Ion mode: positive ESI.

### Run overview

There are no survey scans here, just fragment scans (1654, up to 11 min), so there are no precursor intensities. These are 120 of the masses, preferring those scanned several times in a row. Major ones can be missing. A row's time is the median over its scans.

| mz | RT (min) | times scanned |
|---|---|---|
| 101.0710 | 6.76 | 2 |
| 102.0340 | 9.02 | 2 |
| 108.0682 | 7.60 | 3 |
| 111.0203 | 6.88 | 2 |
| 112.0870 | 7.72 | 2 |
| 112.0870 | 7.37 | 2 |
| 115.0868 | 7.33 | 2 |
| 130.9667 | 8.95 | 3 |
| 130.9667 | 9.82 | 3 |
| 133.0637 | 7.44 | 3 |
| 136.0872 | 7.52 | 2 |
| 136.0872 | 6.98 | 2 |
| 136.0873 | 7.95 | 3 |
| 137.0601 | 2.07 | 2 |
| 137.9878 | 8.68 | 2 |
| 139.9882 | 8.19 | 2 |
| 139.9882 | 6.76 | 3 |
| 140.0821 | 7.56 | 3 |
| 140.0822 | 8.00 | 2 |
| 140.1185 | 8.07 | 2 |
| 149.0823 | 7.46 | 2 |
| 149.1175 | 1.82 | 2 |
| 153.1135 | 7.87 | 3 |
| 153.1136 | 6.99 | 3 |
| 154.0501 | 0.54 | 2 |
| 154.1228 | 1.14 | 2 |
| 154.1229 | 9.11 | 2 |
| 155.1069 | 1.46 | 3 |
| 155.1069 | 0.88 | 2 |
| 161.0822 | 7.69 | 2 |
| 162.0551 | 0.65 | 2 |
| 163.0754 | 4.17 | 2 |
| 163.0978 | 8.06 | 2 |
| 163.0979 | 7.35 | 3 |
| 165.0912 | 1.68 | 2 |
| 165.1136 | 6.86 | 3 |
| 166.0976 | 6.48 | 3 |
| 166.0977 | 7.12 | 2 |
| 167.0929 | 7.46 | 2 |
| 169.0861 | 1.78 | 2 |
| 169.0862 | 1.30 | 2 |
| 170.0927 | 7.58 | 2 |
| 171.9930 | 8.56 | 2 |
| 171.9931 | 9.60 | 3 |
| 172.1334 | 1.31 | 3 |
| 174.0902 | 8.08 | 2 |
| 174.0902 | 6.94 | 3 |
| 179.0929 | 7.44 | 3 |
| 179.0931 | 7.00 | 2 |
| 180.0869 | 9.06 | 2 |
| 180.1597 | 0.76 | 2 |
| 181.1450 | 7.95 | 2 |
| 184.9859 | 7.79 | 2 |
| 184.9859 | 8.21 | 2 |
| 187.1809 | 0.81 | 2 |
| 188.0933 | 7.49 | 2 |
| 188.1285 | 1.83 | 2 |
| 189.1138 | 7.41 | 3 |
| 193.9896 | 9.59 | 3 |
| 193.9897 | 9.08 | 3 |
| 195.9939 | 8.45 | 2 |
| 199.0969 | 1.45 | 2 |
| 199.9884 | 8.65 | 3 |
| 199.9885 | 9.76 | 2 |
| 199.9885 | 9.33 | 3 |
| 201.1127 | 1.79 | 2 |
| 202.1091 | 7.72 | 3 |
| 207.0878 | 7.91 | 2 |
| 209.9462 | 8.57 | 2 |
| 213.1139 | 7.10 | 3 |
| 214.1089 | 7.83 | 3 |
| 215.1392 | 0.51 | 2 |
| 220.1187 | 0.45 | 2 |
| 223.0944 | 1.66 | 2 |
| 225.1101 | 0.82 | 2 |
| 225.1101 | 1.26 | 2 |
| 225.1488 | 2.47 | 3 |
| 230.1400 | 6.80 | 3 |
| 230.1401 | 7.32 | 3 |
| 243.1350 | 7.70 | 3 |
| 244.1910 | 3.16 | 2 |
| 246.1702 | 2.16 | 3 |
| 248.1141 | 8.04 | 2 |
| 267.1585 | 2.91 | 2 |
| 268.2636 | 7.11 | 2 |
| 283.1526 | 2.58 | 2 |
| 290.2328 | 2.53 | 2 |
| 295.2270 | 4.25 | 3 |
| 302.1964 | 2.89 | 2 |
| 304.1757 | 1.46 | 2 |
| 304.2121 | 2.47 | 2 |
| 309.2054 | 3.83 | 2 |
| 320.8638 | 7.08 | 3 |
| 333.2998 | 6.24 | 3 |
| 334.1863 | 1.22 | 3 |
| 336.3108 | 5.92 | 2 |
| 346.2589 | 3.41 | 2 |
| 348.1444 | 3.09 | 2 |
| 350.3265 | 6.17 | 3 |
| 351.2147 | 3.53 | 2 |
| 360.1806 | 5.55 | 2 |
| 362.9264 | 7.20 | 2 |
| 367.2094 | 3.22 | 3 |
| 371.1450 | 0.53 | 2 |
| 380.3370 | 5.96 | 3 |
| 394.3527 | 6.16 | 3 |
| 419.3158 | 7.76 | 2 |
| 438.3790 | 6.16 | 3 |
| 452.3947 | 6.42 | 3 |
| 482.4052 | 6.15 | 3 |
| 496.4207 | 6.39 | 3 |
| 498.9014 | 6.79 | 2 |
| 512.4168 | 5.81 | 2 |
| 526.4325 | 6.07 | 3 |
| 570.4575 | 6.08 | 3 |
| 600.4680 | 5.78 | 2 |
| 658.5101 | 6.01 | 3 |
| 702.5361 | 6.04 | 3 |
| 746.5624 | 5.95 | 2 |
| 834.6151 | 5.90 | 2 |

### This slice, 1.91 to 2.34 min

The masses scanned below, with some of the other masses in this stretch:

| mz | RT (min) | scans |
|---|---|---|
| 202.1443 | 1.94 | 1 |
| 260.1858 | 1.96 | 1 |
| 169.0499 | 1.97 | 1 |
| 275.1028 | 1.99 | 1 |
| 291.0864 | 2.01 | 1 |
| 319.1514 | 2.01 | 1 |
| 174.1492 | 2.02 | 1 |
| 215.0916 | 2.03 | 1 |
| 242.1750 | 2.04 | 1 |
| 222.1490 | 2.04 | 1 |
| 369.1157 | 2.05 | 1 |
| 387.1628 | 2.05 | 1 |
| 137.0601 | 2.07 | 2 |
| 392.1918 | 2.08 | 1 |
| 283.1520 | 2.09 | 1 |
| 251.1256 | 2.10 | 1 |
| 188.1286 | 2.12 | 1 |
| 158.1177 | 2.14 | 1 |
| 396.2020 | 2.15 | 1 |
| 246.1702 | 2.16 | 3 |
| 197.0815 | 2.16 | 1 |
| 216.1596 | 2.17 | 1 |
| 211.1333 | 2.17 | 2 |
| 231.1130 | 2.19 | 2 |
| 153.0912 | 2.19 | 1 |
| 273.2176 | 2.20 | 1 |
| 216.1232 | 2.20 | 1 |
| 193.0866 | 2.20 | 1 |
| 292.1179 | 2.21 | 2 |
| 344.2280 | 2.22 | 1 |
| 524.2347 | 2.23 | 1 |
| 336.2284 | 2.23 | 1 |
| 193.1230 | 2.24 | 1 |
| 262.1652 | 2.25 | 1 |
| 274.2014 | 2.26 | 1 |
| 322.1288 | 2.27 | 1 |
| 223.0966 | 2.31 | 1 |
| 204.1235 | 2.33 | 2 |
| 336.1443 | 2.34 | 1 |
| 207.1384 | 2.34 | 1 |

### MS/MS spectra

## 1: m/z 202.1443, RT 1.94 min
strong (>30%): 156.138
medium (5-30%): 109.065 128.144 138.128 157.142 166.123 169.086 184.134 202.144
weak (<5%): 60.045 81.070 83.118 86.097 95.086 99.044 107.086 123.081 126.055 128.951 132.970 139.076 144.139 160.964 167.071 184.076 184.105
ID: Composition C10H20NO3+; not identified further.
Fragment ions:
- 60.045 C2H6NO+
- 109.065 C7H9O+
- 128.144 C8H18N+ (loss of C2H2O3)
- 138.128 C9H16N+ (loss of CH2O2 + H2O)
- 156.138 C9H18NO+ (loss of CH2O2)
- 166.123 C10H16NO+ (loss of 2 H2O)
- 184.134 C10H18NO2+ (loss of H2O)
- 202.144 C10H20NO3+ (precursor)

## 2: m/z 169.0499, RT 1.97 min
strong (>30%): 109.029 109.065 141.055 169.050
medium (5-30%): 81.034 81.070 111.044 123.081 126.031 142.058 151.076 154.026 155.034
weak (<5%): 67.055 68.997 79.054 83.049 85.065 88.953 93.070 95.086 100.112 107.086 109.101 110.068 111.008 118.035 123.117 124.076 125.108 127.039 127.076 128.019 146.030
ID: Likely formula C8H8O4 ([M+H]+, ion C8H9O4+).
Fragment ions:
- 81.034 C5H5O+ (loss of C3H4O3)
- 81.070 C6H9+ (loss of C2O4)
- 109.029 C6H5O2+ (loss of C2H4O2)
- 111.044 C6H7O2+ (loss of C2H2O2)
- 126.031 C6H6O3+•
- 141.055 C7H9O3+ (loss of CO)
- 155.034 C7H7O4+ (loss of CH2)
- 169.050 C8H9O4+ (precursor)
Possible structures for C8H8O4 [M+H]+ (probability):
- 2,6-Dimethoxyquinone, COC1=CC(=O)C=C(OC)C1=O 25%
- 2,5-Dimethoxy-1,4-benzoquinone, COC1=CC(=O)C(OC)=CC1=O 19%
- 2,3-Dimethoxy-1,4-benzoquinone, COC1=C(OC)C(=O)C=CC1=O 7%
- 4,5-dimethoxycyclohexa-3,5-diene-1,2-dione, COC1=CC(=O)C(=O)C=C1OC 4%
- 3,5-dimethoxycyclohexa-3,5-diene-1,2-dione, COC1=CC(=O)C(=O)C(OC)=C1 3%
- none of these 42%

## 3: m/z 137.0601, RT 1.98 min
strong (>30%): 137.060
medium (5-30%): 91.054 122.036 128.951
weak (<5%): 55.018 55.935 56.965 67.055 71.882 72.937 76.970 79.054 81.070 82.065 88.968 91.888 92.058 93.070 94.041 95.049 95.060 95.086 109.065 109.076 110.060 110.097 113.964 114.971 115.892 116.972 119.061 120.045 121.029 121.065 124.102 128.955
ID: Composition C8H9O2+; not identified further.
Fragment ions:
- 55.018 C3H3O+ (loss of C5H6O)
- 67.055 C5H7+ (loss of C3H2O2)
- 79.054 C6H7+ (loss of C2H2O2)
- 81.070 C6H9+ (loss of C2O2)
- 91.054 C7H7+ (loss of CH2O2)
- 93.070 C7H9+ (loss of CO2)
- 94.041 C6H6O+•
- 95.049 C6H7O+ (loss of C2H2O)
- 109.065 C7H9O+ (loss of CO)
- 121.029 C7H5O2+ (loss of CH4)
- 122.036 C7H6O2+•
- 137.060 C8H9O2+ (precursor)

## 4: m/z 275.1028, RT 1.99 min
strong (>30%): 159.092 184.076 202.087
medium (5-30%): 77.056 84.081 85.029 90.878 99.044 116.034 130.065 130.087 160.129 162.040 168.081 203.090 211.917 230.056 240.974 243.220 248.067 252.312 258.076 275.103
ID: Best formula C14H14N2O4 as [M+H]+; not identified further.
Fragment ions:
- 84.081 C5H10N+
- 85.029 C4H5O2+
- 99.044 C5H7O2+
- 116.034 C4H6NO3+
- 130.065 C9H8N+
- 159.092 C10H11N2+
- 168.081 C12H10N+
- 184.076 C12H10NO+ (loss of C2H5NO3)
- 202.087 C12H12NO2+ (loss of C2H3NO2)
- 258.076 C14H12NO4+ (loss of NH3)
- 275.103 C14H15N2O4+ (precursor)

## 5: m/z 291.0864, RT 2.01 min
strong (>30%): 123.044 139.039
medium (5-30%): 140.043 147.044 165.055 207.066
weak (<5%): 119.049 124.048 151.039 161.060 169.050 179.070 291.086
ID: Putatively epicatechin (C15H14O6, [M+H]+): Oc1cc(O)c2c(c1)OC(c1ccc(O)c(O)c1)C(O)C2 Alternative with the same formula: 3`,4,4`,5,7-Pentahydroxyflavan (Oc1cc(O)c2c(c1)OC(c1ccc(O)c(O)c1)CC2O).
Fragment ions:
- 119.049 C8H7O+
- 123.044 C7H7O2+
- 139.039 C7H7O3+
- 147.044 C9H7O2+
- 151.039 C8H7O3+
- 161.060 C10H9O2+
- 165.055 C9H9O3+
- 169.050 C8H9O4+
- 179.070 C10H11O3+
- 207.066 C11H11O4+ (loss of C4H4O2)
- 291.086 C15H15O6+ (precursor)

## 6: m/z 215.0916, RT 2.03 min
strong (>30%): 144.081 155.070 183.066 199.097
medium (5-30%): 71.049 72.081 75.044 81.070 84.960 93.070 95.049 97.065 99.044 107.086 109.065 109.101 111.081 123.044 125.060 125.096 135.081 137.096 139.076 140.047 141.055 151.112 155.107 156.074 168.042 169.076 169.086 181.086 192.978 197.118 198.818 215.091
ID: Likely formula C10H14O5 ([M+H]+, ion C10H15O5+).
Fragment ions:
- 71.049 C4H7O+
- 75.044 C3H7O2+
- 81.070 C6H9+
- 93.070 C7H9+
- 95.049 C6H7O+
- 97.065 C6H9O+
- 99.044 C5H7O2+
- 107.086 C8H11+
- 109.065 C7H9O+
- 109.101 C8H13+
- 111.081 C7H11O+
- 123.044 C7H7O2+ (loss of C3H8O3)
- 125.060 C7H9O2+ (loss of C3H6O3)
- 125.096 C8H13O+ (loss of C2H2O4)
- 135.081 C9H11O+ (loss of CH4O4)
- 137.096 C9H13O+ (loss of CH2O4)
- 139.076 C8H11O2+ (loss of C2H4O3)
- 141.055 C7H9O3+ (loss of C3H6O2)
- 155.070 C8H11O3+ (loss of C2H4O2)
- 169.086 C9H13O3+ (loss of CH2O2)
- 183.066 C9H11O4+ (loss of CH4O)
- 215.091 C10H15O5+ (precursor)

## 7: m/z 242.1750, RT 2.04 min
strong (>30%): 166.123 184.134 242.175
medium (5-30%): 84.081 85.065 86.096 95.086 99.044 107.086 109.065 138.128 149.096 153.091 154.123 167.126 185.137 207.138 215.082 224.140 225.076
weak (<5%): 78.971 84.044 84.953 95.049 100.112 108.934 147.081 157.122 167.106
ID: Likely formula C13H23NO3 ([M+H]+, ion C13H24NO3+).
Fragment ions:
- 84.044 C4H6NO+
- 84.081 C5H10N+
- 85.065 C5H9O+
- 86.096 C5H12N+
- 95.049 C6H7O+
- 95.086 C7H11+
- 99.044 C5H7O2+
- 100.112 C6H14N+
- 107.086 C8H11+
- 109.065 C7H9O+
- 138.128 C9H16N+
- 147.081 C10H11O+
- 149.096 C10H13O+
- 153.091 C9H13O2+ (loss of C4H11NO)
- 154.123 C9H16NO+ (loss of C4H8O2)
- 157.122 C9H17O2+ (loss of C4H7NO)
- 166.123 C10H16NO+ (loss of C3H8O2)
- 167.106 C10H15O2+ (loss of C3H9NO)
- 184.134 C10H18NO2+ (loss of C3H6O)
- 207.138 C13H19O2+ (loss of H2O + NH3)
- 242.175 C13H24NO3+ (precursor)

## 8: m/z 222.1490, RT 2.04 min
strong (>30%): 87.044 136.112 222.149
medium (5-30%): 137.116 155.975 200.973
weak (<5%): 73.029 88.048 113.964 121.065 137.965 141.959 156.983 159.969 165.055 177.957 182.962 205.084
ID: Composition C13H20NO2+; not identified further.
Fragment ions:
- 87.044 C4H7O2+
- 136.112 C9H14N+ (loss of C4H6O2)
- 222.149 C13H20NO2+ (precursor)

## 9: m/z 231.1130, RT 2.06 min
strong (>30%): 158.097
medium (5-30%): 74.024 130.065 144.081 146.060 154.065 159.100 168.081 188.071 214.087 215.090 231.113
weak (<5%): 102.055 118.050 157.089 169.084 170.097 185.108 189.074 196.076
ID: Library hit: Tetrahydroharman-3-carboxylic acid; C13H14N2O2; [M+H]+; CC1NC(C(=O)O)Cc2c1[nH]c1ccccc21.
Fragment ions:
- 74.024 C2H4NO2+
- 102.055 C4H8NO2+
- 130.065 C9H8N+ indolylmethyl (quinolinium)
- 144.081 C10H10N+ (loss of C3H5NO2)
- 146.060 C9H8NO+ (loss of C4H7NO)
- 154.065 C11H8N+ (loss of C2H7NO2)
- 158.097 C11H12N+ (loss of C2H3NO2)
- 168.081 C12H10N+ (loss of CH5NO2)
- 170.097 C12H12N+ (loss of CH3NO2)
- 185.108 C12H13N2+ (loss of CH2O2)
- 188.071 C11H10NO2+ (loss of C2H5N)
- 196.076 C13H10NO+ (loss of H2O + NH3)
- 214.087 C13H12NO2+ (loss of NH3)
- 231.113 C13H15N2O2+ (precursor)

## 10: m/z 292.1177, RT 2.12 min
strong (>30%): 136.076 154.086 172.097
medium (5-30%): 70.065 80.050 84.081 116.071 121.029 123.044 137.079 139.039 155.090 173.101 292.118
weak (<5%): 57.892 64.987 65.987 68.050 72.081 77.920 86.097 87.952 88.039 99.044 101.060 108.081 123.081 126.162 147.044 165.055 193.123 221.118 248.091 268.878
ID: Composition C15H18NO5+; not identified further.
Fragment ions:
- 70.065 C4H8N+
- 80.050 C5H6N+
- 84.081 C5H10N+
- 86.097 C5H12N+
- 108.081 C7H10N+
- 116.071 C5H10NO2+
- 121.029 C7H5O2+
- 123.044 C7H7O2+
- 136.076 C8H10NO+
- 139.039 C7H7O3+
- 154.086 C8H12NO2+
- 172.097 C8H14NO3+
- 292.118 C15H18NO5+ (precursor)

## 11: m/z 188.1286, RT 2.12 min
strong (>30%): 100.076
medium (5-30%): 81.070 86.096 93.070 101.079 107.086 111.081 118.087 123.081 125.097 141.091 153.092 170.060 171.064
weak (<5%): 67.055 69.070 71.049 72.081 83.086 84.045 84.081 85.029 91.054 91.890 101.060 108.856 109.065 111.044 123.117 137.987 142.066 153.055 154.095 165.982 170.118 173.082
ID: Composition C9H18NO3+; not identified further.
Fragment ions:
- 71.049 C4H7O+
- 81.070 C6H9+
- 84.045 C4H6NO+
- 86.096 C5H12N+
- 93.070 C7H9+
- 100.076 C5H10NO+ (loss of C4H8O2)
- 101.060 C5H9O2+ (loss of C4H9NO)
- 107.086 C8H11+
- 109.065 C7H9O+
- 111.081 C7H11O+ (loss of C2H7NO2)
- 118.087 C5H12NO2+ (loss of C4H6O)
- 123.081 C8H11O+
- 125.097 C8H13O+ (loss of CH5NO2)
- 141.091 C8H13O2+ (loss of CH5NO)
- 153.092 C9H13O2+ (loss of H2O + NH3)

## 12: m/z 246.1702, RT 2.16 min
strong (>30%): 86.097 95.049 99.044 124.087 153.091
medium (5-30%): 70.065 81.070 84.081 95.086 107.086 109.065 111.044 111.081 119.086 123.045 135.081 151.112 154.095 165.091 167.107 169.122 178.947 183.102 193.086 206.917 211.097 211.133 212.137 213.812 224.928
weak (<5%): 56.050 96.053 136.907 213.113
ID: Composition C12H24NO4+; not identified further.
Fragment ions:
- 81.070 C6H9+
- 95.049 C6H7O+
- 95.086 C7H11+
- 99.044 C5H7O2+
- 107.086 C8H11+
- 109.065 C7H9O+
- 111.044 C6H7O2+
- 111.081 C7H11O+
- 119.086 C9H11+
- 123.045 C7H7O2+
- 135.081 C9H11O+
- 151.112 C10H15O+
- 153.091 C9H13O2+
- 165.091 C10H13O2+
- 167.107 C10H15O2+
- 169.122 C10H17O2+ (loss of C2H7NO2)
- 183.102 C10H15O3+
- 211.133 C12H19O3+ (loss of H2O + NH3)

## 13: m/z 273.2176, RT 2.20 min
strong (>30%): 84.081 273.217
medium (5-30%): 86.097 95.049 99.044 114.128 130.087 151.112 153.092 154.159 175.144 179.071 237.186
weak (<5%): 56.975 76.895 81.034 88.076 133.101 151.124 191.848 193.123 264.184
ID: [M+H]+ of C14H28N2O3; a weak lead is Lys-C8:0, CCCCCCCC(=O)NC(CCCCN)C(=O)O or something close to it. Class: Carboxylic acids and derivatives.
Fragment ions:
- 81.034 C5H5O+
- 84.081 C5H10N+
- 86.097 C5H12N+
- 88.076 C4H10NO+
- 95.049 C6H7O+
- 99.044 C5H7O2+
- 114.128 C7H16N+
- 130.087 C6H12NO2+
- 133.101 C10H13+
- 154.159 C10H20N+
- 175.144 C8H19N2O2+ (loss of C6H10O)
- 273.217 C14H29N2O3+ (precursor)
Possible structures for C14H28N2O3 [M+H]+ (probability):
- Lys-C8:0, CCCCCCCC(=O)NC(CCCCN)C(=O)O 25%
- none of these 75%

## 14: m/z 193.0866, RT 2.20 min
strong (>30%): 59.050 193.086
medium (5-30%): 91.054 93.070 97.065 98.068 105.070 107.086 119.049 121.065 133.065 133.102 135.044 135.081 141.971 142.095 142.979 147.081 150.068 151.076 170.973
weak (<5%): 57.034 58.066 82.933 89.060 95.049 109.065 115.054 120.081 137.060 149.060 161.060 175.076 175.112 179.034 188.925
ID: Composition C11H13O3+; not identified further.
Fragment ions:
- 57.034 C3H5O+
- 59.050 C3H7O+
- 91.054 C7H7+
- 93.070 C7H9+
- 95.049 C6H7O+ (loss of C5H6O2)
- 97.065 C6H9O+ (loss of C5H4O2)
- 105.070 C8H9+ (loss of C3H4O3)
- 107.086 C8H11+ (loss of C3H2O3)
- 109.065 C7H9O+ (loss of C4H4O2)
- 115.054 C9H7+ (loss of C2H6O3)
- 119.049 C8H7O+ (loss of C3H6O2)
- 121.065 C8H9O+ (loss of C3H4O2)
- 133.065 C9H9O+ (loss of C2H4O2)
- 135.044 C8H7O2+ (loss of C3H6O)
- 135.081 C9H11O+ (loss of C2H2O2)
- 137.060 C8H9O2+ (loss of C3H4O)
- 147.081 C10H11O+ (loss of CH2O2)
- 149.060 C9H9O2+ (loss of C2H4O)
- 150.068 C9H10O2+•
- 151.076 C9H11O2+ (loss of C2H2O)
- 161.060 C10H9O2+ (loss of CH4O)
- 175.076 C11H11O2+ (loss of H2O)
- 193.086 C11H13O3+ (precursor)

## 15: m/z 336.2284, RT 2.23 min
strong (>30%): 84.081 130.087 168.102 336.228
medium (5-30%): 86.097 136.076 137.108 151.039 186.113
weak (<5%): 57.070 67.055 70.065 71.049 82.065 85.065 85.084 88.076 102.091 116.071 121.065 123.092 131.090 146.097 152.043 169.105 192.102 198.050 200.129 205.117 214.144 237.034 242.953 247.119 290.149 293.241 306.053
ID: Likely formula C18H29N3O3 ([M+H]+, ion C18H30N3O3+). This scan alone may not settle the call.
Fragment ions:
- 57.070 C4H9+
- 70.065 C4H8N+
- 71.049 C4H7O+
- 84.081 C5H10N+
- 85.065 C5H9O+
- 86.097 C5H12N+
- 88.076 C4H10NO+
- 102.091 C5H12NO+
- 116.071 C5H10NO2+
- 121.065 C8H9O+
- 123.092 C7H11N2+
- 130.087 C6H12NO2+
- 136.076 C8H10NO+
- 137.108 C8H13N2+
- 146.097 C10H12N+
- 151.039 C8H7O3+
- 168.102 C9H14NO2+
- 186.113 C9H16NO3+
- 192.102 C11H14NO2+
- 200.129 C10H18NO3+
- 214.144 C11H20NO3+
- 336.228 C18H30N3O3+ (precursor)
Possible structures for C18H29N3O3 [M+H]+ (probability):
- CC(=O)NCCCCNCCCNC(=O)CCc1ccc(O)cc1 (in silico) 16%
- none of these 84%

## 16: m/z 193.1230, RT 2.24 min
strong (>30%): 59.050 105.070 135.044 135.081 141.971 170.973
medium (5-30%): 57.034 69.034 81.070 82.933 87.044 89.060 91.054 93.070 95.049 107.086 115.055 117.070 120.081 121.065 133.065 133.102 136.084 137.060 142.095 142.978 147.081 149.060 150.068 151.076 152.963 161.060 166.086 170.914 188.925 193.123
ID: Composition C12H17O2+; not identified further.
Fragment ions:
- 57.034 C3H5O+
- 59.050 C3H7O+
- 69.034 C4H5O+
- 81.070 C6H9+
- 87.044 C4H7O2+
- 91.054 C7H7+
- 93.070 C7H9+
- 95.049 C6H7O+ (loss of C6H10O)
- 105.070 C8H9+ (loss of C4H8O2)
- 107.086 C8H11+ (loss of C4H6O2)
- 115.055 C9H7+
- 117.070 C9H9+ (loss of C3H8O2)
- 121.065 C8H9O+ (loss of C4H8O)
- 133.065 C9H9O+ (loss of C3H8O)
- 133.102 C10H13+ (loss of C2H4O2)
- 135.044 C8H7O2+ (loss of C4H10)
- 135.081 C9H11O+ (loss of C3H6O)
- 137.060 C8H9O2+ (loss of C4H8)
- 147.081 C10H11O+ (loss of C2H6O)
- 149.060 C9H9O2+ (loss of C3H8)
- 150.068 C9H10O2+•
- 151.076 C9H11O2+ (loss of C3H6)
- 193.123 C12H17O2+ (precursor)
Possible structures for C12H16O2 [M+H]+ (probability):
- 4-Methyl-2-(1-phenylethyl)-1,3-dioxolane, CC1COC(C(C)c2ccccc2)O1 18%
- none of these 82%

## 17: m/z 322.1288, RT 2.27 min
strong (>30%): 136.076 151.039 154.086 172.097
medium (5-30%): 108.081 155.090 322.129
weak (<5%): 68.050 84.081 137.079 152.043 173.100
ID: Ion formula probably C16H20NO6+. Class: Benzene and substituted derivatives.
Fragment ions:
- 108.081 C7H10N+
- 136.076 C8H10NO+
- 151.039 C8H7O3+
- 154.086 C8H12NO2+
- 172.097 C8H14NO3+
- 322.129 C16H20NO6+ (precursor)

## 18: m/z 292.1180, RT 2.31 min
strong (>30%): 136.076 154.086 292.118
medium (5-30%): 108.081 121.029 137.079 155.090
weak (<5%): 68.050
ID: Composition C15H18NO5+; not identified further. Class: Benzene and substituted derivatives.
Fragment ions:
- 68.050 C4H6N+
- 108.081 C7H10N+
- 121.029 C7H5O2+
- 136.076 C8H10NO+
- 154.086 C8H12NO2+
- 292.118 C15H18NO5+ (precursor)

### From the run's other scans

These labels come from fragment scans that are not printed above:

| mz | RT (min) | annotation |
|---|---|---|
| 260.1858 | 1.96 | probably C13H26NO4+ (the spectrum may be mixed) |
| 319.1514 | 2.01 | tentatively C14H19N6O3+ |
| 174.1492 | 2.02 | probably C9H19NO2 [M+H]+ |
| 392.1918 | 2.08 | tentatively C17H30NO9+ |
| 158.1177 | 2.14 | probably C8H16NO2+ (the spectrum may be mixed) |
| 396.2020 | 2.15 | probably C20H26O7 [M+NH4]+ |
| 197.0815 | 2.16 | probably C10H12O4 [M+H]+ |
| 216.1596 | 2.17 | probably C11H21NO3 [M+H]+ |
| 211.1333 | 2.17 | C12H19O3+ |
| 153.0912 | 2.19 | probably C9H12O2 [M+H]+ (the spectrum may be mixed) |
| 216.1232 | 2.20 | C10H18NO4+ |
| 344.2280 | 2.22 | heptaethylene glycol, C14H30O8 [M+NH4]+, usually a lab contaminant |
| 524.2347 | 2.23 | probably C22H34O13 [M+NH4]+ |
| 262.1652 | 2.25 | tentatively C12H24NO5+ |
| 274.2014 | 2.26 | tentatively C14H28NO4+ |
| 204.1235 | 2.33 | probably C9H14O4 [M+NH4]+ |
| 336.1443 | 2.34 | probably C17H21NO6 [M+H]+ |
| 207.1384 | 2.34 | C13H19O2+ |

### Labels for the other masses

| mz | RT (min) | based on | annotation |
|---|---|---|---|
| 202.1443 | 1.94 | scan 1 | C10H20NO3+ |
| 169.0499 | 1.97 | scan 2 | probably C8H8O4 [M+H]+ |
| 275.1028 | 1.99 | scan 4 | probably C14H14N2O4 [M+H]+ |
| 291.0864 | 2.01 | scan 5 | putatively epicatechin or an isomer, C15H14O6 [M+H]+ |
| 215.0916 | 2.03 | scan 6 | probably C10H14O5 [M+H]+ |
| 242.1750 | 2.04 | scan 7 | probably C13H23NO3 [M+H]+ |
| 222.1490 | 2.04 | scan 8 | C13H20NO2+ |
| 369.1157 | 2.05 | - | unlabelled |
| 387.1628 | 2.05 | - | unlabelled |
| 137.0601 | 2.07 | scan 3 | C8H9O2+ |
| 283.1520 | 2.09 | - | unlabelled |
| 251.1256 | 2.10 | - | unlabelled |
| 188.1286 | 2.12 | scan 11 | C9H18NO3+ |
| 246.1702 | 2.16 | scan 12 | C12H24NO4+ |
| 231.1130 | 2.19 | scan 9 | putatively Tetrahydroharman-3-carboxylic acid, C13H14N2O2 [M+H]+ |
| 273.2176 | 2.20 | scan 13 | tentatively Lys-C8:0 or an isomer, C14H28N2O3 [M+H]+ |
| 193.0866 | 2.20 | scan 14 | C11H13O3+ |
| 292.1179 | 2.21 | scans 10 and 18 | C15H18NO5+ |
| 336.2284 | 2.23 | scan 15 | probably C18H29N3O3 [M+H]+ |
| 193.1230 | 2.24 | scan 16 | C12H17O2+ |
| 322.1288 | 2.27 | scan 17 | tentatively C16H20NO6+ |
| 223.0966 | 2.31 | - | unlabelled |